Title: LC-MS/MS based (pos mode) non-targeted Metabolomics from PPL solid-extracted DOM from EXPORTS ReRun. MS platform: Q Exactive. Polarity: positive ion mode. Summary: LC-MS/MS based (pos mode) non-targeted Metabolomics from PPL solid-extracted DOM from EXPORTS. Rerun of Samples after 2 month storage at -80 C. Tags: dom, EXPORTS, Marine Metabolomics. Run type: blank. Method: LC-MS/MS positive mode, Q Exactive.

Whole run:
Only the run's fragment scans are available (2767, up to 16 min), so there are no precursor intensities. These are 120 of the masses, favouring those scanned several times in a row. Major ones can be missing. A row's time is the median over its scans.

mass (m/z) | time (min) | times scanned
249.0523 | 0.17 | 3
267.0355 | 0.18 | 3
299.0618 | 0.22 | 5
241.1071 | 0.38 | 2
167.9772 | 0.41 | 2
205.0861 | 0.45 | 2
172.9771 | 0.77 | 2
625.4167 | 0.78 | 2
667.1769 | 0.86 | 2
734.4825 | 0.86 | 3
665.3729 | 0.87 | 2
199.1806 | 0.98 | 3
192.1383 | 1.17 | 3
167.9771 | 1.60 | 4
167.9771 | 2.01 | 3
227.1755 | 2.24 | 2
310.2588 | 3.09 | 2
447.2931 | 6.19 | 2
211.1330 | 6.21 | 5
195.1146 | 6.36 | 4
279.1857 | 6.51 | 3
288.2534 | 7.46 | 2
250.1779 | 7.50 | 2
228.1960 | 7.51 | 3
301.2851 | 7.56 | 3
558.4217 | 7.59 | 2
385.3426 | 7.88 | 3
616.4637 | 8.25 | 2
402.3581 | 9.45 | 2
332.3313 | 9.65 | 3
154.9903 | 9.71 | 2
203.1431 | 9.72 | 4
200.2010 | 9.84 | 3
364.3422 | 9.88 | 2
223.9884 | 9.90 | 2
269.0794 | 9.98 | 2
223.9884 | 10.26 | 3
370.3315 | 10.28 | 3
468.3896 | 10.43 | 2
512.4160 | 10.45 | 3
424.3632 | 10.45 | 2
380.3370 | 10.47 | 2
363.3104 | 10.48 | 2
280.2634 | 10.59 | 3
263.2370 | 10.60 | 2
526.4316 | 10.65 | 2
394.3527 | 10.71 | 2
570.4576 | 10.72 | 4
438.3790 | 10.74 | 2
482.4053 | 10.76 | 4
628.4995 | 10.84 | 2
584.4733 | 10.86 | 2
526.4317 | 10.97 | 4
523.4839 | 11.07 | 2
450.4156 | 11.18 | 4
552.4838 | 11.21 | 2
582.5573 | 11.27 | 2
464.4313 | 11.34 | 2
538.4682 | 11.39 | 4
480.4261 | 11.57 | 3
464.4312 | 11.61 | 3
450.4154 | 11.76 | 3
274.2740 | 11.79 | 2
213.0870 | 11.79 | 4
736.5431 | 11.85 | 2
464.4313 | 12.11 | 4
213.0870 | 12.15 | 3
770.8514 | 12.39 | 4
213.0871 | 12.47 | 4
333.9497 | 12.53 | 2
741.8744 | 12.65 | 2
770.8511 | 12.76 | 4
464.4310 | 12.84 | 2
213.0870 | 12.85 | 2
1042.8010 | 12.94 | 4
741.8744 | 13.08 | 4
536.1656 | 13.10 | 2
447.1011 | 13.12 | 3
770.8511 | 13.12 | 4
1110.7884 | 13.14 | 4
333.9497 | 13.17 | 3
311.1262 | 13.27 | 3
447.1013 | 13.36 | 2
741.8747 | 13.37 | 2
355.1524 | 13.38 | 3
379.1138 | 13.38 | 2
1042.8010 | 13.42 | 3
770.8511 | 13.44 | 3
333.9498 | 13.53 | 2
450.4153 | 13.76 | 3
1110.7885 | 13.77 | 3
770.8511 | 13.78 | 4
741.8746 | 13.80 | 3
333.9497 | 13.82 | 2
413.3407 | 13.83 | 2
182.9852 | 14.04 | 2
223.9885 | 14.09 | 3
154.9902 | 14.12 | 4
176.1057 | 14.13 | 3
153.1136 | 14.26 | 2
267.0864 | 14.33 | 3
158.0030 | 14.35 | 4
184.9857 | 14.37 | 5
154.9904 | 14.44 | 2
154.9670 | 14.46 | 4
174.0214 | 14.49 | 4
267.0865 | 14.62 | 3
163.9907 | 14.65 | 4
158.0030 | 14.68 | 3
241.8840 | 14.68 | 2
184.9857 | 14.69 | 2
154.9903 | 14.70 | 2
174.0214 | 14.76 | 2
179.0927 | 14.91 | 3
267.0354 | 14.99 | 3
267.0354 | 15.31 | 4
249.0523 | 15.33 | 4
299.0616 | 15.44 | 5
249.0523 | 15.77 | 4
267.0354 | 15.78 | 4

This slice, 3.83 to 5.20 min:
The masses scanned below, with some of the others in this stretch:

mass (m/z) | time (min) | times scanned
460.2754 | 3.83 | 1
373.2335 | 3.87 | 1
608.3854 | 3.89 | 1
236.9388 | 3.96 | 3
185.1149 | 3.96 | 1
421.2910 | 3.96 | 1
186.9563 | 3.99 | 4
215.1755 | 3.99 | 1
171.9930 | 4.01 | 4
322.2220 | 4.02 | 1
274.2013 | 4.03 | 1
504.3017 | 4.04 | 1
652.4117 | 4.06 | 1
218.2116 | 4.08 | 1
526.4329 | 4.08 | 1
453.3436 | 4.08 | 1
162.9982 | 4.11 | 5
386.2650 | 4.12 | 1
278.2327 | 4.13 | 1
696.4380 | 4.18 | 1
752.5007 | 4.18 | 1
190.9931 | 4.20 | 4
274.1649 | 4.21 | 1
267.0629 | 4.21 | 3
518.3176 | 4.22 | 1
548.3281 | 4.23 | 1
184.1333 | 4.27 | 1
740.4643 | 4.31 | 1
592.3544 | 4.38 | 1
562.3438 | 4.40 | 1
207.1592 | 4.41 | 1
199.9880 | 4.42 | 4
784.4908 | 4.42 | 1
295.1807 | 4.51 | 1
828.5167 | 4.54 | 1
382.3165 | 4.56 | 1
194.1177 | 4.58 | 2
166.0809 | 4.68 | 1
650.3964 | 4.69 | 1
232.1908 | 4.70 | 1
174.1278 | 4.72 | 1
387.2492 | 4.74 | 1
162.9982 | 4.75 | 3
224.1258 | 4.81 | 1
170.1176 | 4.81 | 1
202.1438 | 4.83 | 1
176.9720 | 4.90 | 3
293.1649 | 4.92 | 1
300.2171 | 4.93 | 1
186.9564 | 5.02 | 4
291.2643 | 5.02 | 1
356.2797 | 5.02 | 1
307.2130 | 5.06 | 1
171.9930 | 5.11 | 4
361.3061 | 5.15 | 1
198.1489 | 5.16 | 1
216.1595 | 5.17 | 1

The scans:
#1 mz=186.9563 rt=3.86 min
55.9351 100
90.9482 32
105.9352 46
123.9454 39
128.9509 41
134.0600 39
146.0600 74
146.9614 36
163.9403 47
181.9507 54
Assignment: Likely inorganic or metal-containing ion.

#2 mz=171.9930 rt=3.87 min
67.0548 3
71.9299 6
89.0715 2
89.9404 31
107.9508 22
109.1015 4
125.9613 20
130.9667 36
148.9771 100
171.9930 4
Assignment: Likely inorganic or metal-containing ion.

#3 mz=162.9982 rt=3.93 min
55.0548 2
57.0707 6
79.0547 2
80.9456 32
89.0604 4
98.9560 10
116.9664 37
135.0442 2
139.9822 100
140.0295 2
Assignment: Likely inorganic or metal-containing ion.

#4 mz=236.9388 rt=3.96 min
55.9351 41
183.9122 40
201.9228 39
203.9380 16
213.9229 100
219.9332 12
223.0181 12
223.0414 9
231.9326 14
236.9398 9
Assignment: Likely inorganic or metal-containing ion.

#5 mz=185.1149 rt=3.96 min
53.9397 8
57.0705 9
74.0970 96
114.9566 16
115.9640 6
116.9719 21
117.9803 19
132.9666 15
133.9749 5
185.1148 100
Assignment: Likely inorganic or metal-containing ion. This scan alone may not settle the call.

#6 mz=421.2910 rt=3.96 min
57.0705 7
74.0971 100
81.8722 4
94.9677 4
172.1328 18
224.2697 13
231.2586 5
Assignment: Small ions: 74.0971 C4H12N+, 57.0705 C4H9+. Ranked ion formulas (unconfirmed): C20H41N2O7+, score 0.25.

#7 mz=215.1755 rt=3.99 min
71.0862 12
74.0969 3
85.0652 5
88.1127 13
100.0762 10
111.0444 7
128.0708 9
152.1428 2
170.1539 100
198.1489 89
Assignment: Tentatively N'-pentylhexanediamide, CCCCCNC(=O)CCCCC(N)=O (C11H22N2O2, [M+H]+). Class: Fatty Acyls.
Fragment ions: 71.0862: C5H11+ loss of C6H12N2O2; 85.0652: C5H9O+ loss of C6H14N2O; 88.1127: C5H14N+ loss of C6H9NO2; 100.0762: C5H10NO+ loss of C6H13NO; 111.0444: C6H7O2+; 128.0708: C6H10NO2+ loss of C5H13N; 170.1539: C10H20NO+ loss of CH3NO; 198.1489: C11H20NO2+ loss of NH3
Possible structures for C11H22N2O2 [M+H]+ (probability): 51% N'-pentylhexanediamide, CCCCCNC(=O)CCCCC(N)=O; 9% N'-(3-methylbutyl)hexanediamide, CC(C)CCNC(=O)CCCCC(N)=O; 40% something else

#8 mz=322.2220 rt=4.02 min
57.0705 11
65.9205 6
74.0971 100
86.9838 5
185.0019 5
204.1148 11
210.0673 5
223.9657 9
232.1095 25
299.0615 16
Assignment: Small ions: 74.0971 C4H12N+, 57.0705 C4H9+. Ranked ion formulas (unconfirmed): C15H32NO6+, score 0.34.

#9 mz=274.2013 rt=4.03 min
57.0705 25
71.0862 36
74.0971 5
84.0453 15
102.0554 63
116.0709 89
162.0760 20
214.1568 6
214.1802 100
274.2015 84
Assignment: C14H28NO4+; most likely C14H27NO4 as [M+H]+. No structure assigned. Class: Carboxylic acids and derivatives.
Fragment ions: 57.0705: C4H9+; 71.0862: C5H11+; 74.0971: C4H12N+; 84.0453: C4H6NO+ loss of C10H22O3; 102.0554: C4H8NO2+ loss of C10H20O2; 116.0709: C5H10NO2+ loss of C9H18O2; 162.0760: C6H12NO4+ loss of C8H16; 214.1802: C12H24NO2+ loss of C2H4O2; 274.2015: C14H28NO4+ (precursor)
Possible structures for C14H27NO4 [M+H]+ (probability): 36% 3-[2-carboxyethyl(octyl)amino]propanoic acid, CCCCCCCCN(CCC(=O)O)CCC(=O)O; 18% 3-[2-carboxyethyl(2-ethylhexyl)amino]propanoic acid, CCCCC(CC)CN(CCC(=O)O)CCC(=O)O; 46% something else

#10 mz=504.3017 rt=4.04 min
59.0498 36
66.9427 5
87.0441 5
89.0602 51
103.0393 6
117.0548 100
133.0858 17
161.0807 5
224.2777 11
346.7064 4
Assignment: Likely COC(=O)COCCOCCOCCOCCOCCOCCOCCOCCOCCO (C21H42O12, [M+NH4]+). Class: Carboxylic acids and derivatives.
Fragment ions: 59.0498: C3H7O+; 87.0441: C4H7O2+; 89.0602: C4H9O2+; 103.0393: C4H7O3+; 117.0548: C5H9O3+; 133.0858: C6H13O3+; 161.0807: C7H13O4+
Possible structures for C21H42O12 [M+NH4]+ (probability): 76% COC(=O)COCCOCCOCCOCCOCCOCCOCCOCCOCCO; 24% something else

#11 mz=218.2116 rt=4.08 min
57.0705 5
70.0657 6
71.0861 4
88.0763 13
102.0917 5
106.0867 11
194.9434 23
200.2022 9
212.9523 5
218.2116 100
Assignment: Ion formula C12H28NO2+; adduct and structure open. Class: Organonitrogen compounds.
Fragment ions: 57.0705: C4H9+ loss of C8H19NO2; 70.0657: C4H8N+; 71.0861: C5H11+ loss of C7H17NO2; 88.0763: C4H10NO+ loss of C8H18O; 102.0917: C5H12NO+ loss of C7H16O; 106.0867: C4H12NO2+ loss of C8H16; 200.2022: C12H26NO+ loss of H2O; 218.2116: C12H28NO2+ (precursor)

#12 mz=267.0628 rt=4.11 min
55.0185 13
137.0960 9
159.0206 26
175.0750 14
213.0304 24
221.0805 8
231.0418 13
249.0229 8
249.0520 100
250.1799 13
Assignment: Tentatively 3-[bis(2-carboxyethyl)phosphoryl]propanoic acid, O=C(O)CCP(=O)(CCC(=O)O)CCC(=O)O (C9H15O7P, [M+H]+). Class: Carboxylic acids and derivatives.
Fragment ions: 55.0185: C3H3O+; 137.0960: C9H13O+ loss of H3O6P; 159.0206: C6H8O3P+ loss of C3H8O4; 231.0418: C9H12O5P+ loss of 2 H2O; 249.0520: C9H14O6P+ loss of H2O
Possible structures for C9H15O7P [M+H]+ (probability): 52% 3-[bis(2-carboxyethyl)phosphoryl]propanoic acid, O=C(O)CCP(=O)(CCC(=O)O)CCC(=O)O; 48% something else

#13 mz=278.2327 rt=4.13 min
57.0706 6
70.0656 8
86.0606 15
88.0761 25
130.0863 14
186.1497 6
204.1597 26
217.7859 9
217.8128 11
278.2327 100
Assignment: C14H32NO4+; most likely C14H31NO4 as [M+H]+. No structure assigned.
Fragment ions: 57.0706: C4H9+; 70.0656: C4H8N+; 86.0606: C4H8NO+; 88.0761: C4H10NO+ loss of C10H22O3; 130.0863: C6H12NO2+; 204.1597: C10H22NO3+ loss of C4H10O; 278.2327: C14H32NO4+ (precursor)
Possible structures for C14H31NO4 [M+H]+ (probability): 44% 1-butoxy-3-[(3-butoxy-2-hydroxypropyl)amino]propan-2-ol, CCCCOCC(O)CNCC(O)COCCCC; 56% something else

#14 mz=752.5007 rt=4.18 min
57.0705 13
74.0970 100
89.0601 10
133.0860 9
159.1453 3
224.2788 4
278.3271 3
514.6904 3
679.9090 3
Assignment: Small ions: 133.0860 C6H13O3+, 89.0601 C4H9O2+, 74.0970 C4H12N+, 57.0705 C4H9+. Ranked ion formulas (unconfirmed): C45H71NO6P+, score 0.13.

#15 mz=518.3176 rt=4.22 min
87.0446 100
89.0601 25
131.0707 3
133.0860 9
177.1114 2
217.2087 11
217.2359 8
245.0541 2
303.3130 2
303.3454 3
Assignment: C22H48NO12+; most likely C22H44O12 as [M+NH4]+. No structure assigned. Class: Carboxylic acids and derivatives.
Fragment ions: 87.0446: C4H7O2+; 89.0601: C4H9O2+; 133.0860: C6H13O3+
Possible structures for C22H44O12 [M+NH4]+ (probability): 21% CC(=O)OCCOCCOCCOCCOCCOCCOCCOCCOCCOCCO (in silico); 3% COC(=O)CCOCCOCCOCCOCCOCCOCCOCCOCCOCCO; 76% something else

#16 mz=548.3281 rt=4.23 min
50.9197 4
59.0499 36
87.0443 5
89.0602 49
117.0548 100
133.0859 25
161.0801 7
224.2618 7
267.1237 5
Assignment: Likely COC(=O)COCCOCCOCCOCCOCCOCCOCCOCCOCCOCCO (C23H46O13, [M+NH4]+). Class: Carboxylic acids and derivatives.
Fragment ions: 59.0499: C3H7O+; 87.0443: C4H7O2+; 89.0602: C4H9O2+; 117.0548: C5H9O3+; 133.0859: C6H13O3+; 267.1237: C14H19O5+
Possible structures for C23H46O13 [M+NH4]+ (probability): 71% COC(=O)COCCOCCOCCOCCOCCOCCOCCOCCOCCOCCO; 4% O=C(O)CCOCCOCCOCCOCCOCCOCCOCCOCCOCCOCCO; 25% something else

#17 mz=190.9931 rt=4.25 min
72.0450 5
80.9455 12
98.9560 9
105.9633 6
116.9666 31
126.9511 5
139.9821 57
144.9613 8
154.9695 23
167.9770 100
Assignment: Likely inorganic or metal-containing ion.

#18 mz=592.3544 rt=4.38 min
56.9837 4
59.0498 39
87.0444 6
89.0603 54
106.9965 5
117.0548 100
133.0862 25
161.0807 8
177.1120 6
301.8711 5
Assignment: Likely COC(=O)COCCOCCOCCOCCOCCOCCOCCOCCOCCOCCOCCO (C25H50O14, [M+NH4]+). Class: Carboxylic acids and derivatives.
Fragment ions: 59.0498: C3H7O+; 87.0444: C4H7O2+; 89.0603: C4H9O2+; 117.0548: C5H9O3+; 133.0862: C6H13O3+; 161.0807: C7H13O4+; 177.1120: C8H17O4+
Possible structures for C25H50O14 [M+NH4]+ (probability): 72% COC(=O)COCCOCCOCCOCCOCCOCCOCCOCCOCCOCCOCCO; 28% something else

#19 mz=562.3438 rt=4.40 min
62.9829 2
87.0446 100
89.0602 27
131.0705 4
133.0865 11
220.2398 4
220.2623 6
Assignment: C24H52NO13+; most likely C24H48O13 as [M+NH4]+. No structure assigned. Class: Organooxygen compounds.
Fragment ions: 87.0446: C4H7O2+; 89.0602: C4H9O2+; 133.0865: C6H13O3+
Possible structures for C24H48O13 [M+NH4]+ (probability): 22% CC(=O)OCCOCCOCCOCCOCCOCCOCCOCCOCCOCCOCCO (in silico); 78% something else

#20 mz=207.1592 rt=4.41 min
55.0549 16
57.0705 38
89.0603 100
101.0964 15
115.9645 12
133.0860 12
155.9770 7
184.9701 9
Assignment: Best structure, with high confidence: Triethylene glycol monobutyl ether, CCCCOCCOCCOCCO (C10H22O4, [M+H]+). Class: Organooxygen compounds.
Fragment ions: 55.0549: C4H7+; 57.0705: C4H9+ loss of C6H14O4; 89.0603: C4H9O2+ loss of C6H14O2; 101.0964: C6H13O+ loss of C4H10O3; 133.0860: C6H13O3+ loss of C4H10O
Possible structures for C10H22O4 [M+H]+ (probability): 90% Triethylene glycol monobutyl ether, CCCCOCCOCCOCCO; 10% something else

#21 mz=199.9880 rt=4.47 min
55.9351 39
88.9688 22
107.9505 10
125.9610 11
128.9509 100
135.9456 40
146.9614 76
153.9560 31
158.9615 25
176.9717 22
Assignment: Likely inorganic or metal-containing ion.

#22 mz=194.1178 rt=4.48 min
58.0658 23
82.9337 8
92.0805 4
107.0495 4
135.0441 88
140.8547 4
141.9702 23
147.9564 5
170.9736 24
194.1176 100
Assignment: Ion formula C11H16NO2+; adduct and structure open. This scan alone may not settle the call.
Fragment ions: 58.0658: C3H8N+ loss of C8H8O2; 107.0495: C7H7O+ loss of C4H9NO; 135.0441: C8H7O2+ loss of C3H9N; 194.1176: C11H16NO2+ (precursor)

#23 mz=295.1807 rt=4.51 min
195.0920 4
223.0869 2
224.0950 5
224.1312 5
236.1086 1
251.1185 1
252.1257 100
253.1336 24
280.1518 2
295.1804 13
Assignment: C19H23N2O+; most likely C19H22N2O as [M+H]+. No structure assigned.
Fragment ions: 252.1257: C16H16N2O+•; 253.1336: C16H17N2O+ loss of C3H6; 295.1804: C19H23N2O+ (precursor)
Possible structures for C19H22N2O [M+H]+ (probability): 41% 6-(3-ethyl-4-propoxyphenyl)-2-methyl-1H-benzimidazole, CCCOc1ccc(-c2ccc3nc(C)[nH]c3c2)cc1CC; 59% something else

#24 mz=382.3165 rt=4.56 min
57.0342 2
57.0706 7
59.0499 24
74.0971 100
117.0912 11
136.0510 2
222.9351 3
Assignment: Small ions: 117.0912 C6H13O2+, 74.0971 C4H12N+.

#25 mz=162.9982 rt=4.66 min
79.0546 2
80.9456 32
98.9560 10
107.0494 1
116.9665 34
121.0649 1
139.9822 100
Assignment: Likely inorganic or metal-containing ion.

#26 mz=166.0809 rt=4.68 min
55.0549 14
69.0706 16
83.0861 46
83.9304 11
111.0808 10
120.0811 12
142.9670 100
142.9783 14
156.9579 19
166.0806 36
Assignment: No annotation.

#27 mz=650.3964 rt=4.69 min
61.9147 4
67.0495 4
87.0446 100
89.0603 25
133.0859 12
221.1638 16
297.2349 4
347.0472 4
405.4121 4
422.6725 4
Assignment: Likely CC(=O)OCCOCCOCCOCCOCCOCCOCCOCCOCCOCCOCCOCCOCCO (C28H56O15, [M+NH4]+). Class: Carboxylic acids and derivatives.
Fragment ions: 87.0446: C4H7O2+; 89.0603: C4H9O2+; 133.0859: C6H13O3+; 347.0472: C9H15O14+
Possible structures for C28H56O15 [M+NH4]+ (probability): 73% CC(=O)OCCOCCOCCOCCOCCOCCOCCOCCOCCOCCOCCOCCOCCO; 27% something else

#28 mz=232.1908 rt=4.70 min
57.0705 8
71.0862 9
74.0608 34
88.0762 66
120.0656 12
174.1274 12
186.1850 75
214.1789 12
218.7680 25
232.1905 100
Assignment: C12H26NO3+; most likely C12H25NO3 as [M+H]+. No structure assigned. Class: Carboxylic acids and derivatives.
Fragment ions: 57.0705: C4H9+ loss of C8H17NO3; 71.0862: C5H11+ loss of C7H15NO3; 74.0608: C3H8NO+ loss of C9H18O2; 88.0762: C4H10NO+ loss of C8H16O2; 120.0656: C4H10NO3+ loss of C8H16; 186.1850: C11H24NO+ loss of CH2O2; 232.1905: C12H26NO3+ (precursor)
Possible structures for C12H25NO3 [M+H]+ (probability): 15% CCCCCCCCN(CCO)CC(=O)O (in silico); 85% something else

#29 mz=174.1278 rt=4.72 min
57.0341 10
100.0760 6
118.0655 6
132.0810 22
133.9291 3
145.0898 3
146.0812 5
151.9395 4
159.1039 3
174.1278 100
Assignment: Tentatively 2,2,4-Trimethyl-1,2-dihydroquinoline, CC1=CC(C)(C)Nc2ccccc21 (C12H15N, [M+H]+). This spectrum alone may not be enough to confirm it.
Fragment ions: 118.0655: C8H8N+ loss of C4H8; 132.0810: C9H10N+ loss of C3H6; 145.0898: C10H11N+•; 159.1039: C11H13N+•; 174.1278: C12H16N+ (precursor)
Possible structures for C12H15N [M+H]+ (probability): 52% 2,2,4-Trimethyl-1,2-dihydroquinoline, CC1=CC(C)(C)Nc2ccccc21; 48% something else

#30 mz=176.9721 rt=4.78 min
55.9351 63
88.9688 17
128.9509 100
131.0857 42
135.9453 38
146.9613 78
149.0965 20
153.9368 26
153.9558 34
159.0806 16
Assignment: Likely inorganic or metal-containing ion.

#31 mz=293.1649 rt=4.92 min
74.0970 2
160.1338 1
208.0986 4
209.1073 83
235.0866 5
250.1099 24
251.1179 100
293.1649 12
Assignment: Best ion formula, uncertain: C19H21N2O+.
Fragment ions: 209.1073: C14H13N2+ loss of C5H8O; 235.0866: C15H11N2O+ loss of C4H10; 250.1099: C16H14N2O+•; 251.1179: C16H15N2O+ loss of C3H6; 293.1649: C19H21N2O+ (precursor)

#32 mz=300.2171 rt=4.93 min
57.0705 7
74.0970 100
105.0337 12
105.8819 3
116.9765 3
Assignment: C16H30NO4+; most likely C16H29NO4 as [M+H]+. No structure assigned.
Fragment ions: 57.0705: C4H9+; 74.0970: C4H12N+; 105.0337: C7H5O+

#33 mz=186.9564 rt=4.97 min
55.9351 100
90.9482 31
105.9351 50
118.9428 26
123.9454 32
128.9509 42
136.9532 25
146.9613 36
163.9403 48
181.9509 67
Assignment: Likely inorganic or metal-containing ion.

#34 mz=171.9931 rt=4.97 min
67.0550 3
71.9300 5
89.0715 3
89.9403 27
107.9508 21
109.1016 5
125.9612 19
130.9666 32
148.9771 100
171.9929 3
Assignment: Likely inorganic or metal-containing ion.

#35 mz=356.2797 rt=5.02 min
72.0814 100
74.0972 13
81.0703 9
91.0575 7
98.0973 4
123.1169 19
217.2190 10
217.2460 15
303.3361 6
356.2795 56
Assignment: C20H38NO4+; most likely C20H37NO4 as [M+H]+. No structure assigned. Class: Fatty Acyls.
Fragment ions: 72.0814: C4H10N+; 74.0972: C4H12N+; 81.0703: C6H9+; 123.1169: C9H15+; 356.2795: C20H38NO4+ (precursor)
Possible structures for C20H37NO4 [M+H]+ (probability): 48% CN1C(C)(C)CC(OC(=O)CCCCCCCCC(=O)O)CC1(C)C; 10% CN1CCC(OC(=O)CCCCCCCCC(=O)O)C(C)(C)C1(C)C; 4% CN1CC(C)(C)C(OC(=O)CCCCCCCCC(=O)O)CC1(C)C; 38% something else

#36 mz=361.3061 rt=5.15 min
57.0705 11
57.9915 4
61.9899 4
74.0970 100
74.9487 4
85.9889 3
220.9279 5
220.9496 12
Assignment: Best ion formula, uncertain: C19H41N2O4+.
Fragment ions: 57.0705: C4H9+; 74.0970: C4H12N+

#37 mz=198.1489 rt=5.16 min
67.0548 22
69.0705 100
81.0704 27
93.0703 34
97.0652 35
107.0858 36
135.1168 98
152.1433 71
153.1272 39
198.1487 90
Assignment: Best ion formula, uncertain: C11H20NO2+.
Fragment ions: 67.0548: C5H7+ loss of C6H13NO2; 69.0705: C5H9+ loss of C6H11NO2; 81.0704: C6H9+ loss of C5H11NO2; 93.0703: C7H9+ loss of C4H11NO2; 97.0652: C6H9O+ loss of C5H11NO; 107.0858: C8H11+ loss of C3H9NO2; 135.1168: C10H15+ loss of CH5NO2; 152.1433: C10H18N+ loss of CH2O2; 153.1272: C10H17O+ loss of CH3NO; 198.1487: C11H20NO2+ (precursor)

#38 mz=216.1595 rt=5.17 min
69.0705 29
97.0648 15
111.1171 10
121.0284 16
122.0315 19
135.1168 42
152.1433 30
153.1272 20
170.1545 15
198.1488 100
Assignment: C11H22NO3+; most likely C11H21NO3 as [M+H]+. No structure assigned.
Fragment ions: 69.0705: C5H9+ loss of C6H13NO3; 97.0648: C6H9O+ loss of C5H13NO2; 111.1171: C8H15+ loss of C3H7NO3; 135.1168: C10H15+; 152.1433: C10H18N+ loss of CH2O2 + H2O; 153.1272: C10H17O+ loss of CH5NO2; 170.1545: C10H20NO+ loss of CH2O2; 198.1488: C11H20NO2+ loss of H2O
Possible structures for C11H21NO3 [M+H]+ (probability): 12% 11-amino-11-oxoundecanoic acid, NC(=O)CCCCCCCCCC(=O)O (in silico); 88% something else

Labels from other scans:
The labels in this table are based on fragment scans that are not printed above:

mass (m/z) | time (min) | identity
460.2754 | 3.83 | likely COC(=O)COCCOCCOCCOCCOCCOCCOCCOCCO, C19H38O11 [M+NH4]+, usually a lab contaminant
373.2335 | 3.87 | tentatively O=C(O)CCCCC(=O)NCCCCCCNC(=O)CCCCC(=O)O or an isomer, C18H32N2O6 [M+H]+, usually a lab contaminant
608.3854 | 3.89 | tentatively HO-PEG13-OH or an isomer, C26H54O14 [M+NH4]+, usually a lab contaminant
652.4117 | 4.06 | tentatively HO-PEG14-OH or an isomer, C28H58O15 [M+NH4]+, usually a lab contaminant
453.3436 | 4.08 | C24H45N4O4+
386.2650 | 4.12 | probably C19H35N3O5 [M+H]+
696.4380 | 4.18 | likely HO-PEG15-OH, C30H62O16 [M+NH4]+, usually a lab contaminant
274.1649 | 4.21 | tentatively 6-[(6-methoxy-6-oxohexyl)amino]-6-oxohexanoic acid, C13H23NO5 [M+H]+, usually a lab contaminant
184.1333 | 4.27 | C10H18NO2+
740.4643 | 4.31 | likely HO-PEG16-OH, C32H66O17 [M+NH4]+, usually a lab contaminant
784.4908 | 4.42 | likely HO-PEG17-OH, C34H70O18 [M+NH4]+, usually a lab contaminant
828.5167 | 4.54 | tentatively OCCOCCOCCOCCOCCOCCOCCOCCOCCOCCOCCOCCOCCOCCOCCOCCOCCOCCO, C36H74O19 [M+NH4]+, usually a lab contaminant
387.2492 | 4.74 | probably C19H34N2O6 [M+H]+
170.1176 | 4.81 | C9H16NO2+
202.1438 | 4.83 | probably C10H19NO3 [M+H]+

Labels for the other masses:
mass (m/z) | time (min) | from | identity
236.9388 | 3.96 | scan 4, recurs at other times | probably an inorganic or metal-containing ion (perhaps background, or a peak's tail)
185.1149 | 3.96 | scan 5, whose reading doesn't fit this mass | unassigned
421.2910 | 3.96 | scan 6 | unassigned
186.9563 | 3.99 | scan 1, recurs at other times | probably an inorganic or metal-containing ion (perhaps background, or a peak's tail)
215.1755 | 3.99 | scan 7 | tentatively N'-pentylhexanediamide, C11H22N2O2 [M+H]+
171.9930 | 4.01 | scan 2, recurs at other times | probably an inorganic or metal-containing ion (perhaps background, or a peak's tail)
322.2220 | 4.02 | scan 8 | unassigned
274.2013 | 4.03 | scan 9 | probably C14H27NO4 [M+H]+
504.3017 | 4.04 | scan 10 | likely COC(=O)COCCOCCOCCOCCOCCOCCOCCOCCOCCO, C21H42O12 [M+NH4]+, usually a lab contaminant
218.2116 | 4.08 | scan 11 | C12H28NO2+
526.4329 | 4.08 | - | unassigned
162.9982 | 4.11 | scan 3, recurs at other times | probably an inorganic or metal-containing ion (perhaps background, or a peak's tail)
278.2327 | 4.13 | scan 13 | probably C14H31NO4 [M+H]+
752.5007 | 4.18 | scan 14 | unassigned
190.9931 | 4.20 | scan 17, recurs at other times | probably an inorganic or metal-containing ion (perhaps background, or a peak's tail)
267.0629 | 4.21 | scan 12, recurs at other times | tentatively 3-[bis(2-carboxyethyl)phosphoryl]propanoic acid, C9H15O7P [M+H]+ (perhaps background, or a peak's tail)
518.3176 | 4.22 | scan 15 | probably C22H44O12 [M+NH4]+
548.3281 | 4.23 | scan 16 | likely COC(=O)COCCOCCOCCOCCOCCOCCOCCOCCOCCOCCO, C23H46O13 [M+NH4]+, usually a lab contaminant
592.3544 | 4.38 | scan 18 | likely COC(=O)COCCOCCOCCOCCOCCOCCOCCOCCOCCOCCOCCO, C25H50O14 [M+NH4]+, usually a lab contaminant
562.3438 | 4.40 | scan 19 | probably C24H48O13 [M+NH4]+
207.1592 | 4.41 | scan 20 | Triethylene glycol monobutyl ether, C10H22O4 [M+H]+, usually a lab contaminant
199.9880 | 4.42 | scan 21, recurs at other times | probably an inorganic or metal-containing ion (perhaps background, or a peak's tail)
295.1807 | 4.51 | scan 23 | probably C19H22N2O [M+H]+
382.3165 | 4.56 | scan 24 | unassigned
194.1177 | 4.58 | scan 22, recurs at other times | probably C11H16NO2+ (perhaps background, or a peak's tail)
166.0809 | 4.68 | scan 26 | unassigned
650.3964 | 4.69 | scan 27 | likely CC(=O)OCCOCCOCCOCCOCCOCCOCCOCCOCCOCCOCCOCCOCCO, C28H56O15 [M+NH4]+, usually a lab contaminant
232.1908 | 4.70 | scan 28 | probably C12H25NO3 [M+H]+
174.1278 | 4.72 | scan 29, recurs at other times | tentatively 2,2,4-Trimethyl-1,2-dihydroquinoline, C12H15N [M+H]+, usually a lab contaminant (perhaps background, or a peak's tail)
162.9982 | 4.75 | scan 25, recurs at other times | probably an inorganic or metal-containing ion (perhaps background, or a peak's tail)
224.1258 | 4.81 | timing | probably [M+Na]+ of the molecule that gives 202.1438 (C10H19NO3)
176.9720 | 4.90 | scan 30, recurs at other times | probably an inorganic or metal-containing ion (perhaps background, or a peak's tail)
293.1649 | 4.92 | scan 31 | tentatively C19H21N2O+
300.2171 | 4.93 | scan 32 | probably C16H29NO4 [M+H]+
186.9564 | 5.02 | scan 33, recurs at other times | probably an inorganic or metal-containing ion (perhaps background, or a peak's tail)
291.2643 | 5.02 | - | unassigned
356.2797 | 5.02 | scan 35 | probably C20H37NO4 [M+H]+
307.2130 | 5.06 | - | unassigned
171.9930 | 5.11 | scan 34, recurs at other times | probably an inorganic or metal-containing ion (perhaps background, or a peak's tail)
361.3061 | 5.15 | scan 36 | tentatively C19H41N2O4+
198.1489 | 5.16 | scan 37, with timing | probably [M+H-H2O]+ of the molecule that gives 216.1595 (C11H21NO3)
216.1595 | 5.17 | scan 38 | probably C11H21NO3 [M+H]+

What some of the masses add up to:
- At 4.83 min, 2 masses probably come from one molecule, C10H19NO3: 202.1438 [M+H]+ and 224.1258 [M+Na]+.
- At 5.17 min, 2 masses probably come from one molecule, C11H21NO3: 216.1595 [M+H]+ and 198.1489 [M+H-H2O]+.